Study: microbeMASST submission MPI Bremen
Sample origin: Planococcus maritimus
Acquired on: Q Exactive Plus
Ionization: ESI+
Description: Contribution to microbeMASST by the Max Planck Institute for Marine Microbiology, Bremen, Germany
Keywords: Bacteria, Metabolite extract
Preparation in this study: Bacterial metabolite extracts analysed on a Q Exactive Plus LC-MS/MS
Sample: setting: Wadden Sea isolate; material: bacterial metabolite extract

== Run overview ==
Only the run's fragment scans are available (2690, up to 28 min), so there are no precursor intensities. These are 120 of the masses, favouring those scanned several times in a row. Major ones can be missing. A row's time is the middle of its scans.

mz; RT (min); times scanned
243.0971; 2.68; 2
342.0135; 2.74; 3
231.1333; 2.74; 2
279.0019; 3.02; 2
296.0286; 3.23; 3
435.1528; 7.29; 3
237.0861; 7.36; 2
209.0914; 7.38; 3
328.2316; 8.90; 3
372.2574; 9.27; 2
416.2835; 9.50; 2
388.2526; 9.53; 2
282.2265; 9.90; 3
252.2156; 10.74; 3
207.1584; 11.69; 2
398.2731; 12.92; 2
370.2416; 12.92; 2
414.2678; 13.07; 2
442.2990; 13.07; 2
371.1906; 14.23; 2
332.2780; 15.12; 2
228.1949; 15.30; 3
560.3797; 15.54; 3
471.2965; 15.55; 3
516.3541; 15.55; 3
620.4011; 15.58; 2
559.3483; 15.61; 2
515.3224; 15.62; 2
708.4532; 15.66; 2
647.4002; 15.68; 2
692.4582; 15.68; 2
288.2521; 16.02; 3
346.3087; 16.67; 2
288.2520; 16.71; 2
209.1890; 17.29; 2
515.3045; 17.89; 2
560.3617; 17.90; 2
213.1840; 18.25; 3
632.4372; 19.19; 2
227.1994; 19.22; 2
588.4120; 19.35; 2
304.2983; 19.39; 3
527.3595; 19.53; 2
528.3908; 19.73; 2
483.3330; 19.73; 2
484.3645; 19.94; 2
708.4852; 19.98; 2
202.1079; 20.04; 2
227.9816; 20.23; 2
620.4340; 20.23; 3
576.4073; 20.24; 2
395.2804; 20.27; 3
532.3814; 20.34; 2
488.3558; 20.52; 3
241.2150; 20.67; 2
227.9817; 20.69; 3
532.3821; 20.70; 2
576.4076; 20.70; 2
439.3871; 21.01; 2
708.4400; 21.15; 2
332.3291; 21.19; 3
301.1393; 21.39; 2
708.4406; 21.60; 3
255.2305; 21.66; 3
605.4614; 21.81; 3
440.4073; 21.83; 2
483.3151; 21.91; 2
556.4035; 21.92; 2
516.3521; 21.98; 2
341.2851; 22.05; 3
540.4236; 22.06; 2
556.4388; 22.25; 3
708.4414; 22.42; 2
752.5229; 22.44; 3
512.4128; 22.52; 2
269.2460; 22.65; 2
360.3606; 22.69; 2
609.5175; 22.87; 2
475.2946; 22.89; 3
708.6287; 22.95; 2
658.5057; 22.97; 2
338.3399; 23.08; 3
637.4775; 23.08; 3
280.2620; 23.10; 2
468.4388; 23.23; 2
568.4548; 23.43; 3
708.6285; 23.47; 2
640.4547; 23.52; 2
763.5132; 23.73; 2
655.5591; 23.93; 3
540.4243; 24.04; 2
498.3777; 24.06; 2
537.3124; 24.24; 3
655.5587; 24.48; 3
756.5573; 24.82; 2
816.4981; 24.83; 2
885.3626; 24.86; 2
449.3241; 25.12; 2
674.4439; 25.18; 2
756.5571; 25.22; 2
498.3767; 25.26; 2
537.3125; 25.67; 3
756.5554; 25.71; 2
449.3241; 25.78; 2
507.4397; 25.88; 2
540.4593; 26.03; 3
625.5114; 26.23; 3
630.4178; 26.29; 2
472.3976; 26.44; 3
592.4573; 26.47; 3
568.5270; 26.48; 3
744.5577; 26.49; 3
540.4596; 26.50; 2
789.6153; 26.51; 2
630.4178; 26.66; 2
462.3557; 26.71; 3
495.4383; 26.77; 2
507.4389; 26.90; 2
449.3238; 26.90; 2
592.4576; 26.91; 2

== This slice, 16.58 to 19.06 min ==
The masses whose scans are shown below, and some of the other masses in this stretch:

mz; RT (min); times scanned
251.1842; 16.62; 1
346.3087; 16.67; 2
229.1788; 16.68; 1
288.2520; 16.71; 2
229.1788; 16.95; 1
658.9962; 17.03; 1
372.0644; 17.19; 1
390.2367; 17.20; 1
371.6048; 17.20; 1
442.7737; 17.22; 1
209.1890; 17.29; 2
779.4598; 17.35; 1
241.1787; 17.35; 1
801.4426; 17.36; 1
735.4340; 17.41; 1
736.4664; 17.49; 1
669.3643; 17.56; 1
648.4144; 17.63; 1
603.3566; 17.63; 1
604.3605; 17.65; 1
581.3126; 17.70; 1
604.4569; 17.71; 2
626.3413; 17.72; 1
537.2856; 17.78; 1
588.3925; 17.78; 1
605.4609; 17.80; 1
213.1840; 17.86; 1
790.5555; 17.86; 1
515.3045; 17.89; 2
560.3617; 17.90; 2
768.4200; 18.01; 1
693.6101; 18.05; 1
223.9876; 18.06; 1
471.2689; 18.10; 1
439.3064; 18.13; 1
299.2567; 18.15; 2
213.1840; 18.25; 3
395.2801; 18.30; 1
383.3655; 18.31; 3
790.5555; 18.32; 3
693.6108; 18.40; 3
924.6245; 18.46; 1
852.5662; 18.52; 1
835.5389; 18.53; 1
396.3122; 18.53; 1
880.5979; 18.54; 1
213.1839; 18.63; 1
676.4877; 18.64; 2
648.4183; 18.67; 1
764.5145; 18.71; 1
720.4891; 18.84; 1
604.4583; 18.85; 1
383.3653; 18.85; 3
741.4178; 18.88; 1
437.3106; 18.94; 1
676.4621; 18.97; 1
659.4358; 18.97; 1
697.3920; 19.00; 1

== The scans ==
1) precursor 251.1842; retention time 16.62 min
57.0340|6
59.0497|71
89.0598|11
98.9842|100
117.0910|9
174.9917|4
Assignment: Ion formula C12H27O5+; adduct and structure open. Much of the strong signal is not assigned to this ion.

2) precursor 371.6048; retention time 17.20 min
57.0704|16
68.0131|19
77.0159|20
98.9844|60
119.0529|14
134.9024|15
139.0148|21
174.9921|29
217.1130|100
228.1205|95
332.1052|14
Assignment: By mass alone: 68.0131 C3H2NO+, 57.0704 C4H9+.

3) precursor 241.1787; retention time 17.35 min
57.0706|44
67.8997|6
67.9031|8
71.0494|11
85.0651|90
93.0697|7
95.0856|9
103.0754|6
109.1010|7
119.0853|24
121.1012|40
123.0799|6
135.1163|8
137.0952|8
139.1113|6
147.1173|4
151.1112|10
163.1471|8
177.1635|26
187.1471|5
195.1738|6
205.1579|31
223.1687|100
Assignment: C14H25O3+; most likely C14H24O3 as [M+H]+. No structure assigned. (p = 0.86).
Peaks: 57.0706 = C4H9+; 71.0494 = C4H7O+; 85.0651 = C5H9O+; 93.0697 = C7H9+; 95.0856 = C7H11+; 103.0754 = C5H11O2+; 109.1010 = C8H13+; 119.0853 = C9H11+; 121.1012 = C9H13+; 123.0799 = C8H11O+; 135.1163 = C10H15+; 137.0952 = C9H13O+; 139.1113 = C9H15O+; 147.1173 = C11H15+; 151.1112 = C10H15O+; 163.1471 = C12H19+; 177.1635 = C13H21+; 187.1471 = C14H19+; 195.1738 = C13H23O+; 205.1579 = C14H21O+; 223.1687 = C14H23O2+

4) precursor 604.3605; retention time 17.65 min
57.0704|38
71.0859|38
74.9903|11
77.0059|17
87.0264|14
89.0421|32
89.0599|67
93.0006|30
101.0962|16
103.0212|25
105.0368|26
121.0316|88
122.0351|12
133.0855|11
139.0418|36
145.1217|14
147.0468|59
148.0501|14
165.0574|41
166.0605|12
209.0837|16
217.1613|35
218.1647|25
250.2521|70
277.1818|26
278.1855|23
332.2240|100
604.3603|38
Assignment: By mass alone: 133.0855 C6H13O3+, 101.0962 C6H13O+, 89.0599 C4H9O2+, 71.0859 C5H11+, 57.0704 C4H9+.

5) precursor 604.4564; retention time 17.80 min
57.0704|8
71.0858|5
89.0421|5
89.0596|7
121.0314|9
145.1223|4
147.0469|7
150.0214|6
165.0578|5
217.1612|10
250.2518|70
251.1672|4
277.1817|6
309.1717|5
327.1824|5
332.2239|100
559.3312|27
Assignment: C33H66NO6S+; most likely C33H65NO6S as [M+H]+. No structure assigned. (p = 0.84). Class: Fatty Acyls.
Peaks: 57.0704 = C4H9+; 71.0858 = C5H11+; 89.0421 = C4H9S+; 121.0314 = C4H9O2S+; 145.1223 = C8H17O2+; 147.0469 = C6H11O2S+; 150.0214 = C4H8NO3S+; 165.0578 = C6H13O3S+; 217.1612 = C12H25OS+; 250.2518 = C17H32N+; 251.1672 = C12H27O3S+; 332.2239 = C17H34NO3S+
Possible structures for C33H65NO6S [M+H]+ (probability): CC(C)CCCCCCCCCC=CC(O)C(CS(=O)(=O)O)NC(=O)C(O)CCCCCCCCCCCC(C)C (in silico) 0.19; CCCCCCCCCCCCC=CC(O)C(CS(=O)(=O)O)NC(=O)C(O)CCCCCCCCCCCCCC 0.07; something else 0.74

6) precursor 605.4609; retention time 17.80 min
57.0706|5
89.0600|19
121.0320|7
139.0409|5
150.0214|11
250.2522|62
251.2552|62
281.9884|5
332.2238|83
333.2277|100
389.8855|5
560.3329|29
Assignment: C33H66NO6S+; most likely C33H65NO6S as [M+H]+. No structure assigned. (p = 0.82) Class: Fatty Acyls. The selected precursor is its M+1 isotope peak.

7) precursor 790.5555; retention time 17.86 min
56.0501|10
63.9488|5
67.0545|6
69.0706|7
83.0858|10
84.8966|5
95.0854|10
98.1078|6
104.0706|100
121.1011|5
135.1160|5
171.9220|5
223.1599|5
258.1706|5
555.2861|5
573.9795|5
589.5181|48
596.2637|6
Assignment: Probably PS 36:1, C42H80NO10P, as [M+H]+. (p = 0.81).
Peaks: 56.0501 = C3H6N+; 67.0545 = C5H7+; 69.0706 = C5H9+; 83.0858 = C6H11+; 95.0854 = C7H11+; 104.0706 = C4H10NO2+; 121.1011 = C9H13+; 135.1160 = C10H15+; 258.1706 = C13H24NO4+; 589.5181 = C38H69O4+

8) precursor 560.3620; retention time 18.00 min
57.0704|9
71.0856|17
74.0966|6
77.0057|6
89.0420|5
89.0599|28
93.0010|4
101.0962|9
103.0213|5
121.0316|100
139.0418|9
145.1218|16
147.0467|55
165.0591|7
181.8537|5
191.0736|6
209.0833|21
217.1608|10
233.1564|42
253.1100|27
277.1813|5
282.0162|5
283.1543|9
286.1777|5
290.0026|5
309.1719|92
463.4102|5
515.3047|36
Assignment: Precursor loses C2H7N to 515.3047. By mass alone: 145.1218 C8H17O2+, 101.0962 C6H13O+, 89.0599 C4H9O2+, 74.0966 C4H12N+, 71.0856 C5H11+, 57.0704 C4H9+.

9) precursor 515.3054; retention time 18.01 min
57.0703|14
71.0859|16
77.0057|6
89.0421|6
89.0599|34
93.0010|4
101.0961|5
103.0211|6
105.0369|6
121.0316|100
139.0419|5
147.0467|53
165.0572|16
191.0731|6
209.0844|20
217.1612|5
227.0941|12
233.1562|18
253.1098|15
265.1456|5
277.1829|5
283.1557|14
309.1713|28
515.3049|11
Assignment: By mass alone: 101.0961 C6H13O+, 89.0599 C4H9O2+, 71.0859 C5H11+, 57.0703 C4H9+.

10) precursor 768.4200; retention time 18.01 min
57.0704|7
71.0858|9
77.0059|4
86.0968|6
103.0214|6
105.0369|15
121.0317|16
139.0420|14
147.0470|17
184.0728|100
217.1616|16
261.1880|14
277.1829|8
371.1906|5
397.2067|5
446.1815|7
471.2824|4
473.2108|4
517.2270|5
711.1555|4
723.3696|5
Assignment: By mass alone: 86.0968 C5H12N+, 71.0858 C5H11+, 57.0704 C4H9+.

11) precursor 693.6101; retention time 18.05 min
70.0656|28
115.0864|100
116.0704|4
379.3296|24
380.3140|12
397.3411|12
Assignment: C42H81N2O5+; most likely C42H80N2O5 as [M+H]+. No structure assigned. (p = 0.98). Class: Carboxylic acids and derivatives.
Peaks: 70.0656 = C4H8N+; 115.0864 = C5H11N2O+; 116.0704 = C5H10NO2+; 380.3140 = C23H42NO3+; 397.3411 = C23H45N2O3+
Possible structures for C42H80N2O5 [M+H]+ (probability): CCCCCCCCCCCCCCCC(CC(=O)NC(CCCN)C(=O)O)OC(=O)CCCCCCCCCC1CC1CCCCCC 0.24; CCCCCCCCCC=CCCCCCCCC(=O)OC(CCCCCCCCC)CCCCCCCC(=O)NC(CCCN)C(=O)O 0.03; CCCCCCCCC=CCCCCCCCCC(=O)OC(CCCCCCCCCCCCCCC)CC(=O)NC(CCCN)C(=O)O (in silico) 0.03; something else 0.70

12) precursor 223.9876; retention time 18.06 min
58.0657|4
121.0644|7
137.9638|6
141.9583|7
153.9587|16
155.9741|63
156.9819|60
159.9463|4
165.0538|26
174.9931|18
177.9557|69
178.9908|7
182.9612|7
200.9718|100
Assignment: Likely inorganic or metal-containing ion. (p = 0.80)

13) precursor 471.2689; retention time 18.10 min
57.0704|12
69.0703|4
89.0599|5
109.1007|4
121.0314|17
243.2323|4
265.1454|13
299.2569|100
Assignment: Probably LPG 15:0, C21H43O9P, as [M+H]+. (p = 0.87).
Peaks: 57.0704 = C4H9+; 69.0703 = C5H9+; 89.0599 = C4H9O2+; 109.1007 = C8H13+; 243.2323 = C15H31O2+; 299.2569 = C18H35O3+

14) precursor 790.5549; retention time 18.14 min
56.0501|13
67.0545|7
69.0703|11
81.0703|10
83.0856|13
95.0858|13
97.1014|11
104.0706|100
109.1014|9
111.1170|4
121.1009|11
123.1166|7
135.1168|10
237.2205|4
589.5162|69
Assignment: Probably PS 36:1, C42H80NO10P, as [M+H]+. (p = 0.84).
Peaks: 56.0501 = C3H6N+; 67.0545 = C5H7+; 69.0703 = C5H9+; 81.0703 = C6H9+; 83.0856 = C6H11+; 95.0858 = C7H11+; 97.1014 = C7H13+; 104.0706 = C4H10NO2+; 109.1014 = C8H13+; 111.1170 = C8H15+; 121.1009 = C9H13+; 123.1166 = C9H15+; 135.1168 = C10H15+; 237.2205 = C16H29O+; 589.5162 = C38H69O4+

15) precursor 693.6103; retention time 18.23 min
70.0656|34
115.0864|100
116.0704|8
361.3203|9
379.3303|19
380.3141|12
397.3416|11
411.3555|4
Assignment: C42H81N2O5+; most likely C42H80N2O5 as [M+H]+. No structure assigned. (p = 0.98). Class: Carboxylic acids and derivatives.
Peaks: 70.0656 = C4H8N+; 115.0864 = C5H11N2O+; 116.0704 = C5H10NO2+; 361.3203 = C23H41N2O+; 379.3303 = C23H43N2O2+; 380.3141 = C23H42NO3+; 397.3416 = C23H45N2O3+
Possible structures for C42H80N2O5 [M+H]+ (probability): CCCCCCCCCCCCCCCC(CC(=O)NC(CCCN)C(=O)O)OC(=O)CCCCCCCCCC1CC1CCCCCC 0.24; CCCCCCCCCC=CCCCCCCCC(=O)OC(CCCCCCCCC)CCCCCCCC(=O)NC(CCCN)C(=O)O 0.03; CCCCCCCCC=CCCCCCCCCC(=O)OC(CCCCCCCCCCCCCCC)CC(=O)NC(CCCN)C(=O)O (in silico) 0.03; something else 0.70

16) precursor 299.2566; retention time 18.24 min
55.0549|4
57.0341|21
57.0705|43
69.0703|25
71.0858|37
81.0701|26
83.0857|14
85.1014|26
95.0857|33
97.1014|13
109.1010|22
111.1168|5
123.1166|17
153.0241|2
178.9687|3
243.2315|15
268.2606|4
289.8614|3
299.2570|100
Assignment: A weak lead: MG 15:0, C18H36O4, [M+H-H2O]+. (p = 0.52).
Peaks: 55.0549 = C4H7+; 57.0341 = C3H5O+; 57.0705 = C4H9+; 69.0703 = C5H9+; 71.0858 = C5H11+; 81.0701 = C6H9+; 83.0857 = C6H11+; 85.1014 = C6H13+; 95.0857 = C7H11+; 97.1014 = C7H13+; 109.1010 = C8H13+; 111.1168 = C8H15+; 123.1166 = C9H15+; 243.2315 = C15H31O2+; 299.2570 = precursor

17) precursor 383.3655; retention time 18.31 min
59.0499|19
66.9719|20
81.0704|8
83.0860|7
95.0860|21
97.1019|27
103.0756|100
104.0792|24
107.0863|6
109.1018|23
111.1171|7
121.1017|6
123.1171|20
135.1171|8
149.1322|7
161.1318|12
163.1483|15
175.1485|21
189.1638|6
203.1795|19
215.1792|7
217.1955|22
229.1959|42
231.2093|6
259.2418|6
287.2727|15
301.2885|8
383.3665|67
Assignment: Ion formula C28H47+; adduct and structure open.

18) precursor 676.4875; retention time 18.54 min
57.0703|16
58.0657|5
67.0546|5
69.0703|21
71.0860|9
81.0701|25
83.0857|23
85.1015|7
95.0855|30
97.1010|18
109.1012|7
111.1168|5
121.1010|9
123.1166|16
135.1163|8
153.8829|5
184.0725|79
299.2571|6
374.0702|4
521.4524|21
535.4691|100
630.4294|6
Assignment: Ion formula C36H71NO8P+; adduct and structure open. (p = 1.00). Class: Glycerophospholipids.
Peaks: 57.0703 = C4H9+; 58.0657 = C3H8N+; 67.0546 = C5H7+; 69.0703 = C5H9+; 71.0860 = C5H11+; 81.0701 = C6H9+; 83.0857 = C6H11+; 85.1015 = C6H13+; 95.0855 = C7H11+; 97.1010 = C7H13+; 109.1012 = C8H13+; 111.1168 = C8H15+; 121.1010 = C9H13+; 123.1166 = C9H15+; 135.1163 = C10H15+; 184.0725 = C5H15NO4P+; 299.2571 = C18H35O3+

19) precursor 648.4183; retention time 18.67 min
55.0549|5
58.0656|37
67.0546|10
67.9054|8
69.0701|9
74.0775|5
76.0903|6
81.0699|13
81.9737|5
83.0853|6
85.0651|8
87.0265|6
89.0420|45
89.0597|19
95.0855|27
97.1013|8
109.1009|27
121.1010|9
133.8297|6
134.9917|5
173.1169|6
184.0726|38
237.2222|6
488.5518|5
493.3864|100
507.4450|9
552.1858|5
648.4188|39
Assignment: C33H63NO9P+; most likely C33H62NO9P as [M+H]+. No structure assigned. (p = 0.88). Class: Glycerophospholipids.
Peaks: 55.0549 = C4H7+; 58.0656 = C3H8N+; 67.0546 = C5H7+; 69.0701 = C5H9+; 81.0699 = C6H9+; 83.0853 = C6H11+; 85.0651 = C5H9O+; 95.0855 = C7H11+; 97.1013 = C7H13+; 109.1009 = C8H13+; 121.1010 = C9H13+; 134.9917 = C3H3O6+; 173.1169 = C9H17O3+; 184.0726 = C5H15NO4P+; 493.3864 = C30H53O5+; 648.4188 = precursor
Possible structures for C33H62NO9P [M+H]+ (probability): CCCCCCCCC=CCCCCCCCC(=O)OCC(COP(=O)(O)OCCNC)OC(=O)CCCCCCCC=O (in silico) 0.15; something else 0.85

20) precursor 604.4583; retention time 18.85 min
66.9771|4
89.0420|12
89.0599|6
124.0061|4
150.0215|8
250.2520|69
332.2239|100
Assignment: C33H66NO6S+; most likely C33H65NO6S as [M+H]+. No structure assigned. (p = 0.89). Class: Fatty Acyls.
Peaks: 89.0420 = C4H9S+; 124.0061 = C2H6NO3S+; 150.0215 = C4H8NO3S+; 250.2520 = C17H32N+; 332.2239 = C17H34NO3S+
Possible structures for C33H65NO6S [M+H]+ (probability): CC(C)CCCCCCCCCC=CC(O)C(CS(=O)(=O)O)NC(=O)C(O)CCCCCCCCCCCC(C)C (in silico) 0.19; CCCCCCCCCCCCC=CC(O)C(CS(=O)(=O)O)NC(=O)C(O)CCCCCCCCCCCCCC 0.07; something else 0.74

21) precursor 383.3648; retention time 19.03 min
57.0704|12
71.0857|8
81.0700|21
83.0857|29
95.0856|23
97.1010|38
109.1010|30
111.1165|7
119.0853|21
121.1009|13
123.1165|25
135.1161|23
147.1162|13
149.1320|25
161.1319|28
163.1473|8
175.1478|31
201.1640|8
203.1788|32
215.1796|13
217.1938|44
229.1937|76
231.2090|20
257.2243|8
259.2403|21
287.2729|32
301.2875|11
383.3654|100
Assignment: Ion formula C28H47+; adduct and structure open. (p = 0.97).
Peaks: 57.0704 = C4H9+; 71.0857 = C5H11+; 81.0700 = C6H9+; 83.0857 = C6H11+; 95.0856 = C7H11+; 97.1010 = C7H13+; 109.1010 = C8H13+; 111.1165 = C8H15+; 119.0853 = C9H11+; 121.1009 = C9H13+; 123.1165 = C9H15+; 135.1161 = C10H15+; 147.1162 = C11H15+; 149.1320 = C11H17+; 161.1319 = C12H17+; 163.1473 = C12H19+; 175.1478 = C13H19+; 201.1640 = C15H21+; 203.1788 = C15H23+; 215.1796 = C16H23+; 287.2729 = C21H35+; 301.2875 = C22H37+; 383.3654 = precursor

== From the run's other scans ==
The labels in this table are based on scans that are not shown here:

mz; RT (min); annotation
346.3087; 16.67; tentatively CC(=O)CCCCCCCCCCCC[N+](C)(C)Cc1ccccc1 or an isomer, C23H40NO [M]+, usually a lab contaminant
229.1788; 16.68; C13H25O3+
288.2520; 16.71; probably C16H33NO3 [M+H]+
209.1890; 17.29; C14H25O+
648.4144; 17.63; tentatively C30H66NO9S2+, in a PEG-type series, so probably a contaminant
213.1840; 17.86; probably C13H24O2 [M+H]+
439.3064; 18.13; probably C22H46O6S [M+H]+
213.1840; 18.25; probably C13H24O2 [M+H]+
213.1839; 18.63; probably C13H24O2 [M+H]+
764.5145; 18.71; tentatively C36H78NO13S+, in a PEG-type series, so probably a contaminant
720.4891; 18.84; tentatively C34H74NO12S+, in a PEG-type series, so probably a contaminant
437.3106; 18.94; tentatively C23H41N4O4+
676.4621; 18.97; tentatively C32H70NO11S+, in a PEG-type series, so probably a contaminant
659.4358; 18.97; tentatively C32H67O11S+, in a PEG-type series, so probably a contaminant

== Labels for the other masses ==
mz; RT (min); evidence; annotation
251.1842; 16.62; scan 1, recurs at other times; probably C12H27O5+ (the spectrum may be mixed) (perhaps background, or a peak's tail)
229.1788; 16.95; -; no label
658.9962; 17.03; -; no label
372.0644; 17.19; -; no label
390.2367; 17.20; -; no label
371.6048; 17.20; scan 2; no label
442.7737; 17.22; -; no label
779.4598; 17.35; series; likely an ethoxylated polymer, in a series with steps of C2H4O
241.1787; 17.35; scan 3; probably C14H24O3 [M+H]+
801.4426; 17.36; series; likely an ethoxylated polymer, in a series with steps of C2H4O
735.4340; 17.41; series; likely an ethoxylated polymer, in a series with steps of C2H4O
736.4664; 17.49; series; likely an ethoxylated polymer, in a series with steps of C2H4O
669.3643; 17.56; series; likely an ethoxylated polymer, in a series with steps of C2H4O
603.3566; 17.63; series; likely an ethoxylated polymer, in a series with steps of C2H4O
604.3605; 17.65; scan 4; no label
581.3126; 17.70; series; likely an ethoxylated polymer, in a series with steps of C2H4O
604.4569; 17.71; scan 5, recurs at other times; probably C33H65NO6S [M+H]+ (perhaps background, or a peak's tail)
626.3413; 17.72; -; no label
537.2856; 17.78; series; likely an ethoxylated polymer, in a series with steps of C2H4O
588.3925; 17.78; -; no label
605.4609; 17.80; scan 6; perhaps an isotope peak of C33H66NO6S+
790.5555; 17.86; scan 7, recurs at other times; likely PS 36:1, C42H80NO10P [M+H]+ (perhaps background, or a peak's tail)
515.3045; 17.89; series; likely an ethoxylated polymer, in a series with steps of C2H4O
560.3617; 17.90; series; likely an ethoxylated polymer, in a series with steps of C2H4O
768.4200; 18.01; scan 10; no label
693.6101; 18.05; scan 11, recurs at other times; probably C42H80N2O5 [M+H]+ (perhaps background, or a peak's tail)
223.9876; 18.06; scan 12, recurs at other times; probably an inorganic or metal-containing ion (perhaps background, or a peak's tail)
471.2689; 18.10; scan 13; likely LPG 15:0, C21H43O9P [M+H]+
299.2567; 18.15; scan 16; tentatively MG 15:0, C18H36O4 [M+H-H2O]+
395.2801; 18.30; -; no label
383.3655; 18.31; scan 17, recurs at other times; probably C28H47+ (perhaps background, or a peak's tail)
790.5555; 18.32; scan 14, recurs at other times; likely PS 36:1, C42H80NO10P [M+H]+ (perhaps background, or a peak's tail)
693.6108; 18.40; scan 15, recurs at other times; probably C42H80N2O5 [M+H]+ (perhaps background, or a peak's tail)
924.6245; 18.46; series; likely an ethoxylated polymer, in a series with steps of C2H4O
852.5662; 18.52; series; likely an ethoxylated polymer, in a series with steps of C2H4O
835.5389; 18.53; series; likely an ethoxylated polymer, in a series with steps of C2H4O
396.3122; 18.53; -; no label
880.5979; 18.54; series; likely an ethoxylated polymer, in a series with steps of C2H4O
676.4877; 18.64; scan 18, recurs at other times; C36H71NO8P+ (perhaps background, or a peak's tail)
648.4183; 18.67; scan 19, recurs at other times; probably C33H62NO9P [M+H]+ (perhaps background, or a peak's tail)
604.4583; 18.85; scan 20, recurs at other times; probably C33H65NO6S [M+H]+ (perhaps background, or a peak's tail)
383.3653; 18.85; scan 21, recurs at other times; C28H47+ (perhaps background, or a peak's tail)
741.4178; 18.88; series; likely an ethoxylated polymer, in a series with steps of C2H4O
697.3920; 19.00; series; likely an ethoxylated polymer, in a series with steps of C2H4O